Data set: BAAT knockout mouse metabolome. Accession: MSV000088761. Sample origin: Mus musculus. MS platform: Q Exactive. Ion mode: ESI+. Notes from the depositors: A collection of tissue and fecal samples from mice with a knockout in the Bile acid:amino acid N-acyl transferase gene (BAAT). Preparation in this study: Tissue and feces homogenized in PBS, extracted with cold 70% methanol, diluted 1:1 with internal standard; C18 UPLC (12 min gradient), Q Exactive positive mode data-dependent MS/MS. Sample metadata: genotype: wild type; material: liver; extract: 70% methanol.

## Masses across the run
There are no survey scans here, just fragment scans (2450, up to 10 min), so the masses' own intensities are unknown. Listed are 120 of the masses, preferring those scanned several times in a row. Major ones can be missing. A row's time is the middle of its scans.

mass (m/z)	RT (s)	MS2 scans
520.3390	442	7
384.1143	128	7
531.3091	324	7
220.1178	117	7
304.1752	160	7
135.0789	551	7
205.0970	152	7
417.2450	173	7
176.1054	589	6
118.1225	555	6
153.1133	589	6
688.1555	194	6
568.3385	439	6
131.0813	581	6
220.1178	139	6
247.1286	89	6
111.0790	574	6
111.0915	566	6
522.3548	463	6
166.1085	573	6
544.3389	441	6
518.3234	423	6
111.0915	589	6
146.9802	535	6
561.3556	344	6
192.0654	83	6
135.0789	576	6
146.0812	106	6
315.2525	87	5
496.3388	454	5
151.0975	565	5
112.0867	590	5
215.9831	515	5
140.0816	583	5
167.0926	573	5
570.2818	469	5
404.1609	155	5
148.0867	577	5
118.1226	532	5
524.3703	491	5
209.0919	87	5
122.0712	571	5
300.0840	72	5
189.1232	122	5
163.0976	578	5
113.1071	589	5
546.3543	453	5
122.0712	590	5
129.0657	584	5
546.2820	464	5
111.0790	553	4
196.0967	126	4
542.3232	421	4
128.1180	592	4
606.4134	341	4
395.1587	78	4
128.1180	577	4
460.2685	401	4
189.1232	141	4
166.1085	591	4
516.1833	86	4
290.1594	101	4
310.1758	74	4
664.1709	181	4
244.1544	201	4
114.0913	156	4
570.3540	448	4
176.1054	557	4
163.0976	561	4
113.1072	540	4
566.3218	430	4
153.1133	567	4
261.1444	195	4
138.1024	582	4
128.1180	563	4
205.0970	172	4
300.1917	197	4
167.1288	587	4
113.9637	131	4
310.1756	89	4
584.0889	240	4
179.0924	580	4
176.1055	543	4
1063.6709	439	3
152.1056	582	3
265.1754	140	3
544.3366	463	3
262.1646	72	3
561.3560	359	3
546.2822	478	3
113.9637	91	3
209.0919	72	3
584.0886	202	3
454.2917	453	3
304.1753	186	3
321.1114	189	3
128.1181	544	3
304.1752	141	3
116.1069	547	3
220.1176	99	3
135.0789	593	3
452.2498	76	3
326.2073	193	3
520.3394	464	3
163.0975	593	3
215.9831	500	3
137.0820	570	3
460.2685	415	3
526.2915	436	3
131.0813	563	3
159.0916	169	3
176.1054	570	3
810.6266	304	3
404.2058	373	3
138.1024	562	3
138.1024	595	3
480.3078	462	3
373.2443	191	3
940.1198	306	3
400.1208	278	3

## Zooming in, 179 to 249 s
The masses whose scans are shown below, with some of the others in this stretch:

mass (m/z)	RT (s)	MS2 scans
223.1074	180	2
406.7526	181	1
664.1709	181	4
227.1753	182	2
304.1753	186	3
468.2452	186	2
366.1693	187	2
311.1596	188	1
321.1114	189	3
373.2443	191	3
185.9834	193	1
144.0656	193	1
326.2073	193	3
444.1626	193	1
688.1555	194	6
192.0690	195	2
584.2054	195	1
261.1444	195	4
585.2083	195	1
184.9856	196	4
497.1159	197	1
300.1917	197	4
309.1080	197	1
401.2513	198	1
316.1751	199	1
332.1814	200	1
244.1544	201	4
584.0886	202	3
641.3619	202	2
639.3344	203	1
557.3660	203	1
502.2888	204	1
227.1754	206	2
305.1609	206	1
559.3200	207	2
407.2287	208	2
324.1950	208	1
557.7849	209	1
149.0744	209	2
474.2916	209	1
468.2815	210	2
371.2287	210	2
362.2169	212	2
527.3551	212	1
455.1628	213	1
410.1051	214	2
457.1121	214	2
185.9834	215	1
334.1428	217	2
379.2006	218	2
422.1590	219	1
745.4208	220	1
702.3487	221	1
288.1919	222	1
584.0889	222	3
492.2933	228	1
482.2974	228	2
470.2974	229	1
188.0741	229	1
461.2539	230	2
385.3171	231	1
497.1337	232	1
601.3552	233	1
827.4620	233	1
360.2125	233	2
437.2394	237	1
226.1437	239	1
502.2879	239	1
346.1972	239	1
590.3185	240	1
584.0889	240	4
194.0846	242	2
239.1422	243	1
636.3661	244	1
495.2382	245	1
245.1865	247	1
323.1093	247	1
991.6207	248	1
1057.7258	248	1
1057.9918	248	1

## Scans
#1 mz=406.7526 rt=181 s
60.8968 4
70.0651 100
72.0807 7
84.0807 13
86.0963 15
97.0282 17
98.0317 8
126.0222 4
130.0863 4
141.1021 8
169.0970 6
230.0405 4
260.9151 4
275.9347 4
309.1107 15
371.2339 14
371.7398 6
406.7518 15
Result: Fragments with one fitting formula: 169.0970 C8H13N2O2+, 141.1021 C7H13N2O+, 97.0282 C5H5O2+, 86.0963 C5H12N+, 84.0807 C5H10N+, 72.0807 C4H10N+, 70.0651 C4H8N+. Often a marker: 86.0963 (leucine or isoleucine immonium), 70.0651 (proline immonium); isomers are possible. No confident formula. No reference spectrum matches.

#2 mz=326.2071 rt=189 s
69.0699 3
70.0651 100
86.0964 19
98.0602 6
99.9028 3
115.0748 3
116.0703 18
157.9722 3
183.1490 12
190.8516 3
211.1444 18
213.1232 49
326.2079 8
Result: Tentatively Ile-Pro-Pro, CCC(C)C(N)C(=O)N1CCCC1C(=O)N1CCCC1C(=O)O or a related isomer (C16H27N3O4, [M+H]+). Confidence 0.56. Likely class: Polypeptides.
Assigned peaks:
326.2079 C16H28N3O4+ (precursor)
213.1232 C10H17N2O3+
211.1444 C11H19N2O2+
183.1490 C10H19N2O+
116.0703 C5H10NO2+
98.0602 C5H8NO+
86.0964 C5H12N+
70.0651 C4H8N+

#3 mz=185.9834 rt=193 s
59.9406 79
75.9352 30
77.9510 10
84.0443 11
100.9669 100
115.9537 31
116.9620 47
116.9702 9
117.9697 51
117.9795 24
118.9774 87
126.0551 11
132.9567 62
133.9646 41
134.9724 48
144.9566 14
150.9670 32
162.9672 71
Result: Reads as inorganic or metal-containing ion. Confidence 0.80.

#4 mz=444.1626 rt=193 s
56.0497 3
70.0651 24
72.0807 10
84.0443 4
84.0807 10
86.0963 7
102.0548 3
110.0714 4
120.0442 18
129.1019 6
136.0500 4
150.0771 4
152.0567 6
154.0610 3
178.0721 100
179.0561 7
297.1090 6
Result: Likely Dihydrofolic acid, Nc1nc(=O)c2c([nH]1)NCC(CNc1ccc(C(=O)NC(CCC(=O)O)C(=O)O)cc1)=N2 (C19H21N7O6, [M+H]+). Confidence 0.70. Likely class: Carboxylic acids and derivatives.
Assigned peaks:
297.1090 C14H13N6O2+ (piece *C(=O)c1ccc(NCC2=Nc3c([nH]c(N)nc3=O)NC2)cc1)
179.0561 C7H7N4O2+
178.0721 C7H8N5O+ (piece *CC1=Nc2c([nH]c(N)nc2=O)NC1)
152.0567 C5H6N5O+
150.0771 C6H8N5+
129.1019 C6H13N2O+
120.0442 C7H6NO+
86.0963 C5H12N+
84.0807 C5H10N+
72.0807 C4H10N+
70.0651 C4H8N+
Structure candidates for C19H21N7O6 [M+H]+, most likely first:
Dihydrofolic acid, Nc1nc(=O)c2c([nH]1)NCC(CNc1ccc(C(=O)NC(CCC(=O)O)C(=O)O)cc1)=N2 70%
something else 30%

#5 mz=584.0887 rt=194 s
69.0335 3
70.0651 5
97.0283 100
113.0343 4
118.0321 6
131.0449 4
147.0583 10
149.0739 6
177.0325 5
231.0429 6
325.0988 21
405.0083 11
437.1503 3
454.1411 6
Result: Tentatively Uridine diphosphate glucose, O=c1nc(O)ccn1C1OC(COP(=O)(O)OP(=O)(O)OC2OC(CO)C(O)C(O)C2O)C(O)C1O or a related isomer (C15H24N2O17P2, [M+NH4]+). Confidence 0.51. Likely class: Pyrimidine nucleotides.
Assigned peaks:
405.0083 C9H15N2O12P2+
97.0283 C5H5O2+
70.0651 C4H8N+

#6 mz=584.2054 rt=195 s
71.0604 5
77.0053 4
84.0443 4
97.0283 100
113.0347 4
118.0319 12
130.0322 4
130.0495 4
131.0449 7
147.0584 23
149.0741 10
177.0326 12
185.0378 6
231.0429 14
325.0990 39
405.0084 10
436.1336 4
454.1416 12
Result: Ion C21H38N5O10S2+, likely [M+H]+ of C21H37N5O10S2; structure open. A better scan would help confirm this. Confidence 0.84.
Assigned peaks:
454.1416 C15H28N5O7S2+
149.0741 C5H13N2OS+
147.0584 C5H11N2OS+
131.0449 C4H7N2O3+
130.0495 C5H8NO3+
118.0319 C4H8NOS+
113.0347 C4H5N2O2+
97.0283 C5H5O2+
77.0053 C2H5OS+
71.0604 C3H7N2+
Structure candidates for C21H37N5O10S2 [M+H]+, most likely first:
CC(C)(CO)C(O)C(=O)NCCC(=O)NCCSSCC(NC(=O)CCC(N)C(=O)O)C(=O)NCC(=O)O (in silico) 16%
something else 84%

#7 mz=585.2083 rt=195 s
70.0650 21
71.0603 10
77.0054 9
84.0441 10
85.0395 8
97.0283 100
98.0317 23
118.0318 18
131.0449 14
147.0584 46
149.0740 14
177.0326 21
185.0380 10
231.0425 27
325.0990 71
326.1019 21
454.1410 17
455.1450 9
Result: Fragments with one fitting formula: 97.0283 C5H5O2+, 85.0395 C3H5N2O+, 84.0441 C4H6NO+, 71.0603 C3H7N2+, 70.0650 C4H8N+. Often a marker: 70.0650 (proline immonium); isomers are possible. Candidate ion formulas, none certain: C30H37N2O6S2+ 0.16. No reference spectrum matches.

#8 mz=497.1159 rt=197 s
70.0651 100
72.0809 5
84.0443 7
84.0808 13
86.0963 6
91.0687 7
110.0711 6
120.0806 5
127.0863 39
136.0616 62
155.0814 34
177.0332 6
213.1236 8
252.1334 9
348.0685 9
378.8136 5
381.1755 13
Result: Best ion formula, uncertain: C19H26KN2O11+. This ion alone may not settle the call. Confidence 0.55.
Assigned peaks:
348.0685 C11H19KNO9+
213.1236 C10H17N2O3+
155.0814 C7H11N2O2+
127.0863 C6H11N2O+
120.0806 C8H10N+
86.0963 C5H12N+
84.0808 C5H10N+
84.0443 C4H6NO+
72.0809 C4H10N+
70.0651 C4H8N+

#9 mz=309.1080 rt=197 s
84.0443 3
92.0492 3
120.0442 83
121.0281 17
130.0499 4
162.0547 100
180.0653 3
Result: Likely 2-[(4-acetamidobenzoyl)amino]pentanedioic acid, CC(=O)Nc1ccc(C(=O)NC(CCC(=O)O)C(=O)O)cc1 (C14H16N2O6, [M+H]+). Confidence 0.75.
Assigned peaks:
162.0547 C9H8NO2+ (piece *C(=O)c1ccc(NC(C)=O)cc1)
121.0281 C7H5O2+
120.0442 C7H6NO+
Structure candidates for C14H16N2O6 [M+H]+, most likely first:
2-[(4-acetamidobenzoyl)amino]pentanedioic acid, CC(=O)Nc1ccc(C(=O)NC(CCC(=O)O)C(=O)O)cc1 75%
something else 25%

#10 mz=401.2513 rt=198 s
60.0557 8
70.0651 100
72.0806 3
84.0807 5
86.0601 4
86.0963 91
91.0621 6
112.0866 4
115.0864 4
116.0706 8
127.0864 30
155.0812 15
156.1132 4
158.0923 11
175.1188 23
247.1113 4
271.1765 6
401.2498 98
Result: Best ion formula, uncertain: C17H33N6O5+. Confidence 0.57.
Assigned peaks:
401.2498 C17H33N6O5+ (precursor)
271.1765 C12H23N4O3+
175.1188 C6H15N4O2+
158.0923 C6H12N3O2+
155.0812 C7H11N2O2+
127.0864 C6H11N2O+
116.0706 C5H10NO2+
86.0963 C5H12N+
84.0807 C5H10N+
70.0651 C4H8N+

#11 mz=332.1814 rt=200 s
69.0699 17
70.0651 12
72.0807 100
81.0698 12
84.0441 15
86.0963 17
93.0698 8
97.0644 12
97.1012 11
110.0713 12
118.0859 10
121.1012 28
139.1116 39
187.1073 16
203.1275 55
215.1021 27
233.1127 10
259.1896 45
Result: Ion C14H26N3O6+, likely [M+H]+ of C14H25N3O6; structure open. Confidence 0.88.
Assigned peaks:
233.1127 C9H17N2O5+ (C5H9NO lost)
215.1021 C9H15N2O4+
203.1275 C10H19O4+
187.1073 C8H15N2O3+
139.1116 C9H15O+
121.1012 C9H13+
118.0859 C5H12NO2+
110.0713 C5H8N3+
97.1012 C7H13+
97.0644 C6H9O+
93.0698 C7H9+
86.0963 C5H12N+
84.0441 C4H6NO+
81.0698 C6H9+
72.0807 C4H10N+
70.0651 C4H8N+
69.0699 C5H9+
Structure candidates for C14H25N3O6 [M+H]+, most likely first:
Val-Asp-Val, CC(C)C(N)C(=O)NC(CC(=O)O)C(=O)NC(C(=O)O)C(C)C 18%
something else 82%

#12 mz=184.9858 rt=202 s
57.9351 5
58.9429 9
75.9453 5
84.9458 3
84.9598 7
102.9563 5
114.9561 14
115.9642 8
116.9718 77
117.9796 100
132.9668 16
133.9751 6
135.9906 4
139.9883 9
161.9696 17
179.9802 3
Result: Reads as inorganic or metal-containing ion. Confidence 0.80.

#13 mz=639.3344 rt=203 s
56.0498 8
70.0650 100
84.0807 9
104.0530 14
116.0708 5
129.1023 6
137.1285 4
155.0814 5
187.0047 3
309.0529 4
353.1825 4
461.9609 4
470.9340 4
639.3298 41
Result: Fragments with one fitting formula: 155.0814 C7H11N2O2+, 129.1023 C6H13N2O+, 84.0807 C5H10N+, 70.0650 C4H8N+, 56.0498 C3H6N+. Often a marker: 70.0650 (proline immonium); isomers are possible. No confident formula. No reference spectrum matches.

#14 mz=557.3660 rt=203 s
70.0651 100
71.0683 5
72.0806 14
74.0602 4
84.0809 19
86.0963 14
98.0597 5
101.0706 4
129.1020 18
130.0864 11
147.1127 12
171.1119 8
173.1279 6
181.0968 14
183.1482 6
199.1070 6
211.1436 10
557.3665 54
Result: Fragments with one fitting formula: 147.1127 C6H15N2O2+, 130.0864 C6H12NO2+, 129.1020 C6H13N2O+, 98.0597 C5H8NO+, 86.0963 C5H12N+, 84.0809 C5H10N+, 72.0806 C4H10N+, 70.0651 C4H8N+. Often a marker: 84.0809 (lysine or pipecolate immonium), 70.0651 (proline immonium); isomers are possible. No confident formula. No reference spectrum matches.

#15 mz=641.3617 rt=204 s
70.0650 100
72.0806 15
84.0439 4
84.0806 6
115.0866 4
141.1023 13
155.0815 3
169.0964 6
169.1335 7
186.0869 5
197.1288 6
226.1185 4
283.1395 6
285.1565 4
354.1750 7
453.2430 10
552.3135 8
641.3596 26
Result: Fragments with one fitting formula: 169.1335 C9H17N2O+, 141.1023 C7H13N2O+, 84.0806 C5H10N+, 72.0806 C4H10N+, 70.0650 C4H8N+. Often a marker: 70.0650 (proline immonium); isomers are possible. No confident formula. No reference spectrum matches.

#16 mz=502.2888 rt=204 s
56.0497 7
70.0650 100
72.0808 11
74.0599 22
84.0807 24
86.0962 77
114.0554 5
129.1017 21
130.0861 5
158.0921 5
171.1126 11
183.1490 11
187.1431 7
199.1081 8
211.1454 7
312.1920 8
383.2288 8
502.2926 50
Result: Fragments with one fitting formula: 171.1126 C8H15N2O2+, 158.0921 C6H12N3O2+, 86.0962 C5H12N+, 84.0807 C5H10N+, 74.0599 C3H8NO+, 72.0808 C4H10N+, 70.0650 C4H8N+, 56.0497 C3H6N+. Often a marker: 86.0962 (leucine or isoleucine immonium), 84.0807 (lysine or pipecolate immonium), 70.0650 (proline immonium); isomers are possible. No confident formula. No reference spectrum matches.

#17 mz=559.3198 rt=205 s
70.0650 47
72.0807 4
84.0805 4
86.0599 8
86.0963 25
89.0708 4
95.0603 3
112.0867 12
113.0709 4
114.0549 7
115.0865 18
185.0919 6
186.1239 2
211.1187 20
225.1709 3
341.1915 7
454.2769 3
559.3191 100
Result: Fragments with one fitting formula: 115.0865 C5H11N2O+, 114.0549 C5H8NO2+, 113.0709 C5H9N2O+, 112.0867 C5H10N3+, 95.0603 C5H7N2+, 89.0708 C3H9N2O+, 86.0963 C5H12N+, 86.0599 C4H8NO+, 84.0805 C5H10N+, 72.0807 C4H10N+, 70.0650 C4H8N+. Often a marker: 86.0963 (leucine or isoleucine immonium), 70.0650 (proline immonium); isomers are possible. No confident formula. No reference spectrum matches.

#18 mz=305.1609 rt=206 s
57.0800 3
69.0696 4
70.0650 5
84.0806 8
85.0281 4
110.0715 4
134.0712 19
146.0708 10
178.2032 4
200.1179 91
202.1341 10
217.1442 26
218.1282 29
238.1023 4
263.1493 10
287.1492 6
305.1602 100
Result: Losses from the precursor: C2H2O to 263.1493. Candidate ion formulas, none certain: C15H21N4O3+ 0.84. If right, neutral C15H20N4O3, [M+H]+. Assuming C15H21N4O3+: assigned product ions: 287.1492 C15H19N4O2+, 263.1493 C13H19N4O2+, 218.1282 C12H16N3O+, 217.1442 C12H17N4+, 202.1341 C12H16N3+, 200.1179 C12H14N3+, 146.0708 C8H8N3+, 134.0712 C7H8N3+, 110.0715 C5H8N3+, 85.0281 C4H5O2+, 84.0806 C5H10N+, 70.0650 C4H8N+, 69.0696 C5H9+. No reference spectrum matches.

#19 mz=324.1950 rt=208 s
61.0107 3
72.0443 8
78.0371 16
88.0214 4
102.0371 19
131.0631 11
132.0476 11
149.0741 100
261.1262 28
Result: Candidate ion formulas, none certain: C13H30N3O4S+ 0.59. If right, neutral C13H29N3O4S, [M+H]+. Assuming C13H30N3O4S+: assigned product ions: 261.1262 C11H21N2O3S+, 149.0741 C5H13N2OS+, 132.0476 C5H10NOS+, 131.0631 C5H11N2S+, 102.0371 C4H8NS+, 78.0371 C2H8NS+, 72.0443 C3H6NO+. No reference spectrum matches.

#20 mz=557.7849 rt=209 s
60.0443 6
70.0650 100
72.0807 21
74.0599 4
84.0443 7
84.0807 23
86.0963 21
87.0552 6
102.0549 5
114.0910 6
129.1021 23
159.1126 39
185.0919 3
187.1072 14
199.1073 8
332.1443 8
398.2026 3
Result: Fragments with one fitting formula: 159.1126 C7H15N2O2+, 129.1021 C6H13N2O+, 114.0910 C6H12NO+, 87.0552 C3H7N2O+, 86.0963 C5H12N+, 84.0807 C5H10N+, 84.0443 C4H6NO+, 72.0807 C4H10N+, 70.0650 C4H8N+, 60.0443 C2H6NO+. Often a marker: 86.0963 (leucine or isoleucine immonium), 84.0807 (lysine or pipecolate immonium), 70.0650 (proline immonium); isomers are possible. No confident formula. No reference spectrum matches.

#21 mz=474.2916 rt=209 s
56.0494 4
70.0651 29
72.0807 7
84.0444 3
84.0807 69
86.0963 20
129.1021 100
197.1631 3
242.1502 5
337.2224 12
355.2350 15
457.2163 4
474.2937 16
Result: Best ion formula, uncertain: C21H40N5O7+. This ion alone may not settle the call. Confidence 0.84.
Assigned peaks:
474.2937 C21H40N5O7+ (precursor)
242.1502 C11H20N3O3+
129.1021 C6H13N2O+
86.0963 C5H12N+
84.0807 C5H10N+
72.0807 C4H10N+
70.0651 C4H8N+

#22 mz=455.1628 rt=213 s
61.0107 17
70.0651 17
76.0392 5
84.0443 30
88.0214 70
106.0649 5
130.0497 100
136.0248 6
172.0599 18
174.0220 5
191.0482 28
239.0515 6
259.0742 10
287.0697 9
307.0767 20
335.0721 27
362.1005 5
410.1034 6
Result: Fragments with one fitting formula: 130.0497 C5H8NO3+, 106.0649 C7H8N+, 84.0443 C4H6NO+, 76.0392 C2H6NO2+, 70.0651 C4H8N+. Often a marker: 84.0443 (glutamate or glutamine fragment), 70.0651 (proline immonium); isomers are possible. Candidate ion formulas, none certain: C24H27N2O5S+ 0.46. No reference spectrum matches.

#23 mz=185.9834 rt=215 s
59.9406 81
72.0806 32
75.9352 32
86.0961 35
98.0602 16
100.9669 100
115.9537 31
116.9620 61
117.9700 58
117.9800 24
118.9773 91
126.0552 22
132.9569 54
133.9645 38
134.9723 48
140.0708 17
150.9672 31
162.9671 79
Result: Reads as inorganic or metal-containing ion. Confidence 0.80.

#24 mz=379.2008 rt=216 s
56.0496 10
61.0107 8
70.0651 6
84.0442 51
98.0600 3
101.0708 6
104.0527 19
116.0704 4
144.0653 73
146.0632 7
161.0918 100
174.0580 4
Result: Candidate ion formulas, none certain: C23H27N2O3+ 0.51. If right, neutral C23H26N2O3, [M+H]+. Assuming C23H27N2O3+: assigned ions: 161.0918 C6H13N2O3+, 144.0653 C6H10NO3+, 101.0708 C4H9N2O+, 84.0442 C4H6NO+, 70.0651 C4H8N+, 56.0496 C3H6N+. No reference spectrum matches.

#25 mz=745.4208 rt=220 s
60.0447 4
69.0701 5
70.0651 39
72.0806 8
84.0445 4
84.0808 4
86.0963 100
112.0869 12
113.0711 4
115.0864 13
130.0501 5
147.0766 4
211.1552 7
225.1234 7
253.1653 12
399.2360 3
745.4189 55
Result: Best ion formula, uncertain: C31H57N10O11+. Confidence 0.57.
Assigned peaks:
745.4189 C31H57N10O11+ (precursor)
253.1653 C12H21N4O2+
225.1234 C11H17N2O3+
211.1552 C10H19N4O+
130.0501 C5H8NO3+
115.0864 C5H11N2O+
112.0869 C5H10N3+
86.0963 C5H12N+
84.0808 C5H10N+
72.0806 C4H10N+
70.0651 C4H8N+
69.0701 C5H9+

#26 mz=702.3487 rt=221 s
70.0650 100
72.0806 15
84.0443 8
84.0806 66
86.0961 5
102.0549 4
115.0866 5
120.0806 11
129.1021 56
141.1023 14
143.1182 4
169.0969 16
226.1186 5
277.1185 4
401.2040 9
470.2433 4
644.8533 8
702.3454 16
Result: Ion C30H52N7O10S+, likely [M+H]+ of C30H51N7O10S; structure open. Confidence 0.87.
Assigned peaks:
702.3454 C30H52N7O10S+ (precursor)
226.1186 C10H16N3O3+
169.0969 C8H13N2O2+
141.1023 C7H13N2O+
129.1021 C6H13N2O+
120.0806 C8H10N+
115.0866 C5H11N2O+
86.0961 C5H12N+
84.0806 C5H10N+
84.0443 C4H6NO+
72.0806 C4H10N+
70.0650 C4H8N+

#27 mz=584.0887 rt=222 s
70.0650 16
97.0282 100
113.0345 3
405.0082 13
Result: Tentatively Uridine diphosphate glucose, O=c1nc(O)ccn1C1OC(COP(=O)(O)OP(=O)(O)OC2OC(CO)C(O)C(O)C2O)C(O)C1O or a related isomer (C15H24N2O17P2, [M+NH4]+). Confidence 0.59. Likely class: Pyrimidine nucleotides.
Assigned peaks:
405.0082 C9H15N2O12P2+
97.0282 C5H5O2+
70.0650 C4H8N+

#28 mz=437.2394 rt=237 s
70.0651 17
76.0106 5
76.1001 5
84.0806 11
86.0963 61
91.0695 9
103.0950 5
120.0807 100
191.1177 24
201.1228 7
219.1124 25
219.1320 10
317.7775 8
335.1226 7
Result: Ion C21H33N4O6+, likely [M+H]+ of C21H32N4O6; structure open. Confidence 0.73.
Assigned peaks:
335.1226 C16H19N2O6+
219.1124 C12H15N2O2+
201.1228 C9H17N2O3+
191.1177 C11H15N2O+
120.0807 C8H10N+
86.0963 C5H12N+
84.0806 C5H10N+
70.0651 C4H8N+

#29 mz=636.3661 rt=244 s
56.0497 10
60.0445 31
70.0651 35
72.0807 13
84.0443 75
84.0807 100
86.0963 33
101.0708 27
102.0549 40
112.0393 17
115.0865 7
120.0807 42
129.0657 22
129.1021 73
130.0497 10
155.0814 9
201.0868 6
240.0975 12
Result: Fragments with one fitting formula: 155.0814 C7H11N2O2+, 130.0497 C5H8NO3+, 129.1021 C6H13N2O+, 129.0657 C5H9N2O2+, 120.0807 C8H10N+, 115.0865 C5H11N2O+, 112.0393 C5H6NO2+, 102.0549 C4H8NO2+, 101.0708 C4H9N2O+, 86.0963 C5H12N+, 84.0807 C5H10N+, 84.0443 C4H6NO+, 72.0807 C4H10N+, 70.0651 C4H8N+, 60.0445 C2H6NO+, 56.0497 C3H6N+. Often a marker: 120.0807 (phenylalanine immonium), 86.0963 (leucine or isoleucine immonium), 84.0807 (lysine or pipecolate immonium); isomers are possible. Candidate ion formulas, none certain: C25H50N9O10+ 0.12. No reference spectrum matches.

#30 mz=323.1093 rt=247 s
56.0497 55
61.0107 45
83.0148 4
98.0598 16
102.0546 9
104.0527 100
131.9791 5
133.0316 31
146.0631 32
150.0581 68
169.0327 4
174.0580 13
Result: [M+H]+ of C12H22N2O4S2; probably CSCCC(NC(=O)C(CCSC)NC(C)=O)C(=O)O or a near isomer. Confidence 0.77. Likely class: Carboxylic acids and derivatives.
Assigned peaks:
174.0580 C7H12NO2S+
150.0581 C5H12NO2S+
146.0631 C6H12NOS+
133.0316 C5H9O2S+
104.0527 C4H10NS+
102.0546 C4H8NO2+
98.0598 C5H8NO+
61.0107 C2H5S+
56.0497 C3H6N+

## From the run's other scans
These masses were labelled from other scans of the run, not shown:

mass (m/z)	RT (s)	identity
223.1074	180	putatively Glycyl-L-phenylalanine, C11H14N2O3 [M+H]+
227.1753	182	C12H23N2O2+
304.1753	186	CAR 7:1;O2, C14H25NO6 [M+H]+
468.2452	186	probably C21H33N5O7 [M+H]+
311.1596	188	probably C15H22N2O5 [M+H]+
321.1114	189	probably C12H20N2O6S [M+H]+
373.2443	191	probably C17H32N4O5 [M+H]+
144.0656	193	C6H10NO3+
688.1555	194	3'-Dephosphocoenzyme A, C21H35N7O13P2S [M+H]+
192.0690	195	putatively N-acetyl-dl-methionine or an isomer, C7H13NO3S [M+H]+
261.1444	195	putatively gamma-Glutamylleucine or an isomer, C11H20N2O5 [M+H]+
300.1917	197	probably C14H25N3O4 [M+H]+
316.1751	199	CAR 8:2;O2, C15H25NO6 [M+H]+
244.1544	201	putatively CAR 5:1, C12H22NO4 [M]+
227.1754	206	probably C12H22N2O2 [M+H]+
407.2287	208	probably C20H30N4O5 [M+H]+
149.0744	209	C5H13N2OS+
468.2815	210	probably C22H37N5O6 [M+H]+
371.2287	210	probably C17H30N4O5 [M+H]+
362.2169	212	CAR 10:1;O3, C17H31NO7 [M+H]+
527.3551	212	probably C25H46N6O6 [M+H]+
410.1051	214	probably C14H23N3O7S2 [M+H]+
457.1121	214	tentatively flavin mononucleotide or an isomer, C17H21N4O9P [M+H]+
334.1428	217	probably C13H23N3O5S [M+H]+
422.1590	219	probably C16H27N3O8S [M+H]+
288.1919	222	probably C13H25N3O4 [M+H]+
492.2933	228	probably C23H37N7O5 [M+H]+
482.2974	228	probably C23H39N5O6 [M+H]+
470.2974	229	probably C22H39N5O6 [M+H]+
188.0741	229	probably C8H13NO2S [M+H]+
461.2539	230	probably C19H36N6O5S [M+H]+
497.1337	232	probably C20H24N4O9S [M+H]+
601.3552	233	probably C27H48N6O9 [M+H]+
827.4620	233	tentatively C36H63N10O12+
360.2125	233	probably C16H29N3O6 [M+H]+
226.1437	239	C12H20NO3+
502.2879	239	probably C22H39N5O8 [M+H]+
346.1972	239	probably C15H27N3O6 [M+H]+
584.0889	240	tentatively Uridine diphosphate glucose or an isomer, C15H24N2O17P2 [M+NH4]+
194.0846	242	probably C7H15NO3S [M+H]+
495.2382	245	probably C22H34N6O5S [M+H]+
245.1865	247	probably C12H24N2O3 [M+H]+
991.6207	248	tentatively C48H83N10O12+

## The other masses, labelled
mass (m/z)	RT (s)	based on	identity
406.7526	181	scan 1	not assigned
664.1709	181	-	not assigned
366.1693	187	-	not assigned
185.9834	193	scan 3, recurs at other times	probably an inorganic or metal-containing ion (perhaps background, or a peak's tail)
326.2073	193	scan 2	tentatively Ile-Pro-Pro or an isomer, C16H27N3O4 [M+H]+
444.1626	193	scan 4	likely Dihydrofolic acid, C19H21N7O6 [M+H]+
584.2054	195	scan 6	probably C21H37N5O10S2 [M+H]+
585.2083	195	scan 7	not assigned
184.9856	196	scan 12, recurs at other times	probably an inorganic or metal-containing ion (perhaps background, or a peak's tail)
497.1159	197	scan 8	tentatively C19H26KN2O11+
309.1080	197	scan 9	likely 2-[(4-acetamidobenzoyl)amino]pentanedioic acid, C14H16N2O6 [M+H]+
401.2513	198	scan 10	tentatively C17H33N6O5+
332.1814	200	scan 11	probably C14H25N3O6 [M+H]+
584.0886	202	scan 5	tentatively Uridine diphosphate glucose or an isomer, C15H24N2O17P2 [M+NH4]+
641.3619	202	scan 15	not assigned
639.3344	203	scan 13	not assigned
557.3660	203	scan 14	not assigned
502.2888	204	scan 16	not assigned
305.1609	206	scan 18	not assigned
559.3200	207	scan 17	not assigned
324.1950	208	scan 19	not assigned
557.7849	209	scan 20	not assigned
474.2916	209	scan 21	tentatively C21H40N5O7+
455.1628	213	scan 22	not assigned
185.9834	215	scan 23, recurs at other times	probably an inorganic or metal-containing ion (perhaps background, or a peak's tail)
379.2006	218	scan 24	not assigned
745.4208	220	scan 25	tentatively C31H57N10O11+
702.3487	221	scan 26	probably C30H51N7O10S [M+H]+
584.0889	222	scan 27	tentatively Uridine diphosphate glucose or an isomer, C15H24N2O17P2 [M+NH4]+
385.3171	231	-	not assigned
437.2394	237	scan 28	probably C21H32N4O6 [M+H]+
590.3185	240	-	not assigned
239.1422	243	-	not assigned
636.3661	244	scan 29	not assigned
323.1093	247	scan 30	likely CSCCC(NC(=O)C(CCSC)NC(C)=O)C(=O)O or an isomer, C12H22N2O4S2 [M+H]+
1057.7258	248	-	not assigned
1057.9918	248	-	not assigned